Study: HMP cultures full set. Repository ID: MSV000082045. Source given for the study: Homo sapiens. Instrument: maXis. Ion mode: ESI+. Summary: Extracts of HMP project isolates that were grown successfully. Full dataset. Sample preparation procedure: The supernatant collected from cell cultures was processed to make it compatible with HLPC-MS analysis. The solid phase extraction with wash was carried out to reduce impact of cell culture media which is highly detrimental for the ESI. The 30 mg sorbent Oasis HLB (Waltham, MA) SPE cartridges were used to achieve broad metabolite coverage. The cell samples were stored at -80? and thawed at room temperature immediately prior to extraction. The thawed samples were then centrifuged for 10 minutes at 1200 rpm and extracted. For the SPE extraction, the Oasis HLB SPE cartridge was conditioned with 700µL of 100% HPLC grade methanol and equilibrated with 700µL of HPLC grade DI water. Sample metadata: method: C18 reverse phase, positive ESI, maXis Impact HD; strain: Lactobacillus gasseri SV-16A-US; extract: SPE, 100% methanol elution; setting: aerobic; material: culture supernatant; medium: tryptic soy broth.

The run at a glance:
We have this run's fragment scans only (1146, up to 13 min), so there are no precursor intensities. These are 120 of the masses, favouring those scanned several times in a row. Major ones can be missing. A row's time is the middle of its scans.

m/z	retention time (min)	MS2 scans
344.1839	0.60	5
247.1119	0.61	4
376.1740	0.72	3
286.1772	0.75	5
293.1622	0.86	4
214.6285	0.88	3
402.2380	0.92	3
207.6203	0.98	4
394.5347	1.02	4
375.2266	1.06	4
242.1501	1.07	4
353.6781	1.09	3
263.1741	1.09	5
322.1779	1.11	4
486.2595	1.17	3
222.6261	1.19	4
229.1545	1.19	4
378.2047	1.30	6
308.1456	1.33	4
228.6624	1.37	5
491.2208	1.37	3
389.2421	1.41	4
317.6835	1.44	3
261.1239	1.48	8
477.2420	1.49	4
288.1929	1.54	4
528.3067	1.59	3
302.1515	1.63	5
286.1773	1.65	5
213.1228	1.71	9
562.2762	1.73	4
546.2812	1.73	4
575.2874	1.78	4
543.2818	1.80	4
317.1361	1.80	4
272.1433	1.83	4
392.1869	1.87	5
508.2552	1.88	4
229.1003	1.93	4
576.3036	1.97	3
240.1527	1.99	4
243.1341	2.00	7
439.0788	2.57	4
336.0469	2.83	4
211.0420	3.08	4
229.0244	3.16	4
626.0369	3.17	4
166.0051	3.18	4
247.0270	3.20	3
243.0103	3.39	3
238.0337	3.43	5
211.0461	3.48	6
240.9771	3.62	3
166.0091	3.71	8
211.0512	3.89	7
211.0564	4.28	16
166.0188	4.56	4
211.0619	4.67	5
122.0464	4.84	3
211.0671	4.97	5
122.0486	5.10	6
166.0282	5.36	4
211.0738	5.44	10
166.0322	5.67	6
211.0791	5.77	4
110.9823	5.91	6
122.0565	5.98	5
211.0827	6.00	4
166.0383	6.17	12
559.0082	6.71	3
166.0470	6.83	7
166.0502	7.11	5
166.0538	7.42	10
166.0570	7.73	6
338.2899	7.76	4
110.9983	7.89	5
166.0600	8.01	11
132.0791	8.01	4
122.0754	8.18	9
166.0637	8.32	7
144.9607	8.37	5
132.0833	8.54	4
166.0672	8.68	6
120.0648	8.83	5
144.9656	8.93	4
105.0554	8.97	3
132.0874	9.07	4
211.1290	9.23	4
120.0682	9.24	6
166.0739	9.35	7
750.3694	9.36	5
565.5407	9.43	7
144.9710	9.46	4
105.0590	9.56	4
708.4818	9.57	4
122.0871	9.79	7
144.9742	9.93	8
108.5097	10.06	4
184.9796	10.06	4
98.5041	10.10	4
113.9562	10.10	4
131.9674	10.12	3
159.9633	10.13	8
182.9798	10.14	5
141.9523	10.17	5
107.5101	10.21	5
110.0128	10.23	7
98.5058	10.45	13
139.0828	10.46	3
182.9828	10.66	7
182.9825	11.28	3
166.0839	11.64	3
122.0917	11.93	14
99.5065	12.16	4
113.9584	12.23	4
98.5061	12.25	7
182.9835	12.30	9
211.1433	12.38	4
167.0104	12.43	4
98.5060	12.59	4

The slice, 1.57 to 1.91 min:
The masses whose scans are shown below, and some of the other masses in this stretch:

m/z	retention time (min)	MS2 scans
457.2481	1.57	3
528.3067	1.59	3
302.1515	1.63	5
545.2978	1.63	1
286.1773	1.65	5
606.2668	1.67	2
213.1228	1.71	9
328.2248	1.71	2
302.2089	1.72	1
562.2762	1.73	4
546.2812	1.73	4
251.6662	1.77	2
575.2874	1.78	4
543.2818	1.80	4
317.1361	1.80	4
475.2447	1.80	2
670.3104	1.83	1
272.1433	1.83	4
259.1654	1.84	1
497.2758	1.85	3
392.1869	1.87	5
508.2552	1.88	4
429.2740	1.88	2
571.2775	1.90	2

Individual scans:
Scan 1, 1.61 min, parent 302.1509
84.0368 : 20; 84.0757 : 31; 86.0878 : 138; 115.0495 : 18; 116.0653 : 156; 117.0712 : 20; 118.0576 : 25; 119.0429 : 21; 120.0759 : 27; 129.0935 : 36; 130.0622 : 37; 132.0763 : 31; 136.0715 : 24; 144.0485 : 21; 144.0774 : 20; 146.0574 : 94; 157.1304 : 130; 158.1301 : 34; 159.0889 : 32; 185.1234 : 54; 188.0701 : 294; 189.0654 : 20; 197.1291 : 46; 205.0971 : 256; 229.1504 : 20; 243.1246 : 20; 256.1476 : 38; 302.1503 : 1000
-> [M+H]+ of C16H19N3O3; a weak lead is prolyltryptophan, O=C(O)C(Cc1c[nH]c2ccccc12)NC(=O)C1CCCN1 or something close to it.

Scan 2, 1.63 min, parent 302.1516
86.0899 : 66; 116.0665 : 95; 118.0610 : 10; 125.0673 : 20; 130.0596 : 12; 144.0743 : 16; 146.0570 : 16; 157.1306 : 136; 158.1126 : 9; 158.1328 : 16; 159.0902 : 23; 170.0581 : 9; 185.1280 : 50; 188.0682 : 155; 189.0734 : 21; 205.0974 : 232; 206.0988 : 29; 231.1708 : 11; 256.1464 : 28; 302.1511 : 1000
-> Best ion formula, uncertain: C16H20N3O3+. A better scan would help confirm this.

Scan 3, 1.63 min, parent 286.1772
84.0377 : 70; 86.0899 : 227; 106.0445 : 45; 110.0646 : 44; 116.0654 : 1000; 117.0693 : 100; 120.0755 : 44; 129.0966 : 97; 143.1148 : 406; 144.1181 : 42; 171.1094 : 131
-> Best ion formula, uncertain: C13H24N3O4+. A better scan would help confirm this. Much of the strong signal is not assigned to this ion.

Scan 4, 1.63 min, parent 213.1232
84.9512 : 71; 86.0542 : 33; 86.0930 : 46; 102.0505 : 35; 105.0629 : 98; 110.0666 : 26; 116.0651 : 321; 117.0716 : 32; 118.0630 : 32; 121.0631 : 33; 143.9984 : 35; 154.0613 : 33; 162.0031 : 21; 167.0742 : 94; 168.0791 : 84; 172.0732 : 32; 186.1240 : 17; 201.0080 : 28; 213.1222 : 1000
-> Best ion formula, uncertain: C10H17N2O3+. May be an in-source fragment.

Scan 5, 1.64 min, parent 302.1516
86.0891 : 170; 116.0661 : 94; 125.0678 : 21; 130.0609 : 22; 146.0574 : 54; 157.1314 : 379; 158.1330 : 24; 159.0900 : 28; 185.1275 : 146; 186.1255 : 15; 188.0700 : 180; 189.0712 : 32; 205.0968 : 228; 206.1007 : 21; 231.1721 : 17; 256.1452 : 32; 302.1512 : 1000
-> The ion is C16H20N3O3+.

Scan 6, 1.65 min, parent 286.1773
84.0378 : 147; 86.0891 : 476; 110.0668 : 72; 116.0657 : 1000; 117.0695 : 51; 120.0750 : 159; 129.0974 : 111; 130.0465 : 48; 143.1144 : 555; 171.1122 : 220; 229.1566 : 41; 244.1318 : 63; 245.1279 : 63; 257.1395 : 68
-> Best ion formula, uncertain: C13H24N3O4+. Much of the strong signal is not assigned to this ion.

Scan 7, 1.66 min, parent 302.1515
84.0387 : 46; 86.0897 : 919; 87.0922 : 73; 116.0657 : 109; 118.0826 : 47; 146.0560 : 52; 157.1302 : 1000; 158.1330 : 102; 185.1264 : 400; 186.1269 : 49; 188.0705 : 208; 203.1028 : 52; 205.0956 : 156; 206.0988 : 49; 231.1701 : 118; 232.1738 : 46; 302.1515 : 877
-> The ion is C16H20N3O3+. A better scan would help confirm this. Much of the strong signal is not assigned to this ion.

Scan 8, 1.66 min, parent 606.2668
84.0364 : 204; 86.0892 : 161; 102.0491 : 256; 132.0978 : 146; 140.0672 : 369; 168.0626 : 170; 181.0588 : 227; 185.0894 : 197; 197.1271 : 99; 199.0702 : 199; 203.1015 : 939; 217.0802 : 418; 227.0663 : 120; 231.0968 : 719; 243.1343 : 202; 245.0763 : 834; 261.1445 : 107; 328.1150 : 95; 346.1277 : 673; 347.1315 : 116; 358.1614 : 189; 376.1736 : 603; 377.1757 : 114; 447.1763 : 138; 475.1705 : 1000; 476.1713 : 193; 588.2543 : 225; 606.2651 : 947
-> Losses from the precursor: H2O to 588.2543.

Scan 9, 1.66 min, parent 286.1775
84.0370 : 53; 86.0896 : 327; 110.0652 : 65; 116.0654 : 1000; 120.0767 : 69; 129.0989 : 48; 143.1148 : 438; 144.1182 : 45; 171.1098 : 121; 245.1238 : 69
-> Best ion formula, uncertain: C13H24N3O4+. Much of the strong signal is not assigned to this ion.

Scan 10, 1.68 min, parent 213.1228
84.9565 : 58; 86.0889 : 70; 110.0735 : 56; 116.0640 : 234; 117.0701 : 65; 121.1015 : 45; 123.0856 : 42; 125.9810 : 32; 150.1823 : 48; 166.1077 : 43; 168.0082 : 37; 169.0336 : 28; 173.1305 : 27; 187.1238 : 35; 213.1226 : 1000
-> Best ion formula, uncertain: C10H17N2O3+. May be an in-source fragment.

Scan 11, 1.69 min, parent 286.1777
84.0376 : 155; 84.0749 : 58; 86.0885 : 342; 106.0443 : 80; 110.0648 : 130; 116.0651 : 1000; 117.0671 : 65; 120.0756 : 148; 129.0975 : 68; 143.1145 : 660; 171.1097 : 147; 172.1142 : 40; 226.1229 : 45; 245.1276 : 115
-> Best ion formula, uncertain: C13H24N3O4+. Much of the strong signal is not assigned to this ion.

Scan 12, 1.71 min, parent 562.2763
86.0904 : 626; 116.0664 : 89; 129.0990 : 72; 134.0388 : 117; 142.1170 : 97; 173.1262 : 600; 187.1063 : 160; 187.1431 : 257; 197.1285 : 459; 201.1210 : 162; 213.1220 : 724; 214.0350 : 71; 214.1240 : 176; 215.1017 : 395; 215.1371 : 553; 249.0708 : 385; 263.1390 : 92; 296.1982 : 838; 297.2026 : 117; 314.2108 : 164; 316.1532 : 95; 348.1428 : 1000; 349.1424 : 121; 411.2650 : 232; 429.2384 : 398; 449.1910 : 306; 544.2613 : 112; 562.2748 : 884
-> Ion C23H40N5O11+, likely [M+H]+ of C23H39N5O11; structure open. (p = 0.95).
Peaks:
562.2748 C23H40N5O11+ precursor
544.2613 C23H38N5O10+ loss of H2O
449.1910 C22H29N2O8+
349.1424 C10H25N2O11+
348.1428 C15H24O9+•
314.2108 C20H28NO2+
263.1390 C14H19N2O3+
215.1017 C9H15N2O4+
213.1220 C10H17N2O3+
197.1285 C10H17N2O2+
187.1431 C9H19N2O2+
187.1063 C8H15N2O3+

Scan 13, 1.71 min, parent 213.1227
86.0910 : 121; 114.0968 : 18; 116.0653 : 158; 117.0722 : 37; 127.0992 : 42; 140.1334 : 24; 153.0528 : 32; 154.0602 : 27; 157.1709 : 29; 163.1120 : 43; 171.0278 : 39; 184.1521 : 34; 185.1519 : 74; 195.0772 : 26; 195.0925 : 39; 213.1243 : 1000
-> Best ion formula, uncertain: C10H17N2O3+. May be an in-source fragment.

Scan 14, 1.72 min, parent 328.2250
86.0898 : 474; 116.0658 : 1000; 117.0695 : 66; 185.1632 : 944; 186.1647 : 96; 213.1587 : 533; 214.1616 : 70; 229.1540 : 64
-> Best ion formula, uncertain: C16H30N3O4+. A better scan would help confirm this. (p = 0.82).
Peaks:
229.1540 C11H21N2O3+ loss of C5H9NO
213.1587 C11H21N2O2+ loss of C5H9NO2
185.1632 C10H21N2O+ loss of C6H9NO3
Structure candidates for C16H29N3O4 [M+H]+, most likely first:
Leu-Val-Pro, CC(C)CC(N)C(=O)NC(C(=O)N1CCCC1C(=O)O)C(C)C 0.15
Ile-Val-Pro, CCC(C)C(N)C(=O)NC(C(=O)N1CCCC1C(=O)O)C(C)C 0.09
Val-Leu-Pro, CC(C)CC(NC(=O)C(N)C(C)C)C(=O)N1CCCC1C(=O)O 0.05
Val-Ile-Pro, CCC(C)C(NC(=O)C(N)C(C)C)C(=O)N1CCCC1C(=O)O 0.04
none of these 0.67

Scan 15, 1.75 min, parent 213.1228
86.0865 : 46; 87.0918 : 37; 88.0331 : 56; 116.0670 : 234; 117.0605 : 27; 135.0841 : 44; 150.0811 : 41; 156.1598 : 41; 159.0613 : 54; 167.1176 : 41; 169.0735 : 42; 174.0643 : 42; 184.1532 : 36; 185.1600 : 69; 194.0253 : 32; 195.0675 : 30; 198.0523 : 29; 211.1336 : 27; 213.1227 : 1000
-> Best ion formula, uncertain: C10H17N2O3+. May be an in-source fragment.

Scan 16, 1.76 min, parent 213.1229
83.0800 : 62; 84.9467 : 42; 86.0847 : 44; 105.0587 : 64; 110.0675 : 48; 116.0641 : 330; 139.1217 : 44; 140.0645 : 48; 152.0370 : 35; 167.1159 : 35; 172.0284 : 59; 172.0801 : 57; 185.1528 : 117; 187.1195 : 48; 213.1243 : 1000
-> Losses from the precursor: CH2O2 to 167.1159, C2H2O3 to 139.1217.

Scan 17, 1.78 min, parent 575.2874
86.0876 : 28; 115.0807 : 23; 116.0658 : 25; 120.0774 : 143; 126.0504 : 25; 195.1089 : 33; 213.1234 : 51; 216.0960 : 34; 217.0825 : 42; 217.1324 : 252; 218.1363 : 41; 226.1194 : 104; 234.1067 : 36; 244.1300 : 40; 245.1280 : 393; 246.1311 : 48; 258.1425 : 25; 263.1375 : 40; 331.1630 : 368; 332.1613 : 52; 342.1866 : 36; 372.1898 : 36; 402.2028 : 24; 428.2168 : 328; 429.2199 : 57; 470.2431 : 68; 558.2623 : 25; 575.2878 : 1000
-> Formula candidates: C32H39N4O6+, score 0.23.

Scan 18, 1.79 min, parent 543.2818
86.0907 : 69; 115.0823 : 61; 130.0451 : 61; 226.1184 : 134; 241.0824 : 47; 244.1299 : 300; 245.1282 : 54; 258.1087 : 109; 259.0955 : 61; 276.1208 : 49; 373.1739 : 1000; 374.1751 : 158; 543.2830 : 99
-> Ion C23H39N6O9+, likely [M+H]+ of C23H38N6O9; structure open. (p = 0.96).
Peaks:
373.1739 C20H25N2O5+
258.1087 C10H16N3O5+
245.1282 C14H17N2O2+
226.1184 C10H16N3O3+
Structure candidates for C23H38N6O9 [M+H]+, most likely first:
CCC(C)C(NC(=O)CN)C(=O)N1CCCC1C(=O)NC(CCC(N)=O)C(=O)NC(CCC(=O)O)C(=O)O (in silico) 0.12
CC(C)CC(NC(=O)CN)C(=O)N1CCCC1C(=O)NC(CCC(N)=O)C(=O)NC(CCC(=O)O)C(=O)O (in silico) 0.09
none of these 0.79

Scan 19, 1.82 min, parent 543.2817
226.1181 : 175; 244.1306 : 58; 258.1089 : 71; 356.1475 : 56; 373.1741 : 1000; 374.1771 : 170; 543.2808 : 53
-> Ion C23H39N6O9+, likely [M+H]+ of C23H38N6O9; structure open. (p = 1.00).
Peaks:
543.2808 C23H39N6O9+ precursor
373.1741 C20H25N2O5+
356.1475 C20H22NO5+
226.1181 C10H16N3O3+
Structure candidates for C23H38N6O9 [M+H]+, most likely first:
CCC(C)C(NC(=O)CN)C(=O)N1CCCC1C(=O)NC(CCC(N)=O)C(=O)NC(CCC(=O)O)C(=O)O (in silico) 0.12
CC(C)CC(NC(=O)CN)C(=O)N1CCCC1C(=O)NC(CCC(N)=O)C(=O)NC(CCC(=O)O)C(=O)O (in silico) 0.09
none of these 0.79

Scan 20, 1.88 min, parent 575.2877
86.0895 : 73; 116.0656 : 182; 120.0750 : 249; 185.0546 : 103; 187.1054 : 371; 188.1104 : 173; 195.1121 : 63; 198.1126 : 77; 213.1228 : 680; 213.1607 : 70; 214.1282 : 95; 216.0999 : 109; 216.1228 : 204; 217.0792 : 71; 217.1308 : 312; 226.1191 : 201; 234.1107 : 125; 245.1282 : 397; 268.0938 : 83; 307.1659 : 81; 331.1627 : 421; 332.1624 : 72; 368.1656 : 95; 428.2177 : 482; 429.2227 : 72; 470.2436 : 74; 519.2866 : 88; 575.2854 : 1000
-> [M+H]+ of C27H38N6O8; a weak lead is NC(=O)CCC(NC(=O)C1CCCN1C(=O)C1CCCN1C(=O)C(N)Cc1ccccc1)C(=O)NC(CO)C(=O)O or something close to it. (p = 0.66).
Peaks:
575.2854 C27H39N6O8+ precursor
470.2436 C20H34N6O7+•
428.2177 C23H30N3O5+ loss of C4H9N3O3
332.1624 C22H22NO2+
245.1282 C14H17N2O2+
234.1107 C13H16NO3+
217.0792 C6H11N5O4+•
213.1607 C11H21N2O2+
213.1228 C10H17N2O3+
198.1126 C10H16NO3+
195.1121 C10H15N2O2+
185.0546 C7H9N2O4+

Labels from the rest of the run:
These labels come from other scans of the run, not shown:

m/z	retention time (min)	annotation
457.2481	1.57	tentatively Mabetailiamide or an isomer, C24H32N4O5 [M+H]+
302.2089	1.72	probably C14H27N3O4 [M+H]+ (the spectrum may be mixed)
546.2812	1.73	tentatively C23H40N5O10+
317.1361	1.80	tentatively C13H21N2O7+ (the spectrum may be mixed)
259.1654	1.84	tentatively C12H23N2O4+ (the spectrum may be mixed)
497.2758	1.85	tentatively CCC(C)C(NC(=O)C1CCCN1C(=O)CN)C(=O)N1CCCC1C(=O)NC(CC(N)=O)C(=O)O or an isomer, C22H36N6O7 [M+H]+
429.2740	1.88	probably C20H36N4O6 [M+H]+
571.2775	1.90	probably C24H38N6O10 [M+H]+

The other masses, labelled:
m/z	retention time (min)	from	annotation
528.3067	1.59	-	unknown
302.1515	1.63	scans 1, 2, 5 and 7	tentatively prolyltryptophan or an isomer, C16H19N3O3 [M+H]+
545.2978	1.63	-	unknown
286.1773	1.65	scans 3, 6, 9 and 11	tentatively C13H24N3O4+ (the spectrum may be mixed)
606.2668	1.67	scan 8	unknown
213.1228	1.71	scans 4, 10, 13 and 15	tentatively C10H17N2O3+
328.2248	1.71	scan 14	tentatively C16H30N3O4+
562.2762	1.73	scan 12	probably C23H39N5O11 [M+H]+
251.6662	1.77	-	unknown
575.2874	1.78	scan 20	tentatively NC(=O)CCC(NC(=O)C1CCCN1C(=O)C1CCCN1C(=O)C(N)Cc1ccccc1)C(=O)NC(CO)C(=O)O or an isomer, C27H38N6O8 [M+H]+
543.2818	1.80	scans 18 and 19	probably C23H38N6O9 [M+H]+
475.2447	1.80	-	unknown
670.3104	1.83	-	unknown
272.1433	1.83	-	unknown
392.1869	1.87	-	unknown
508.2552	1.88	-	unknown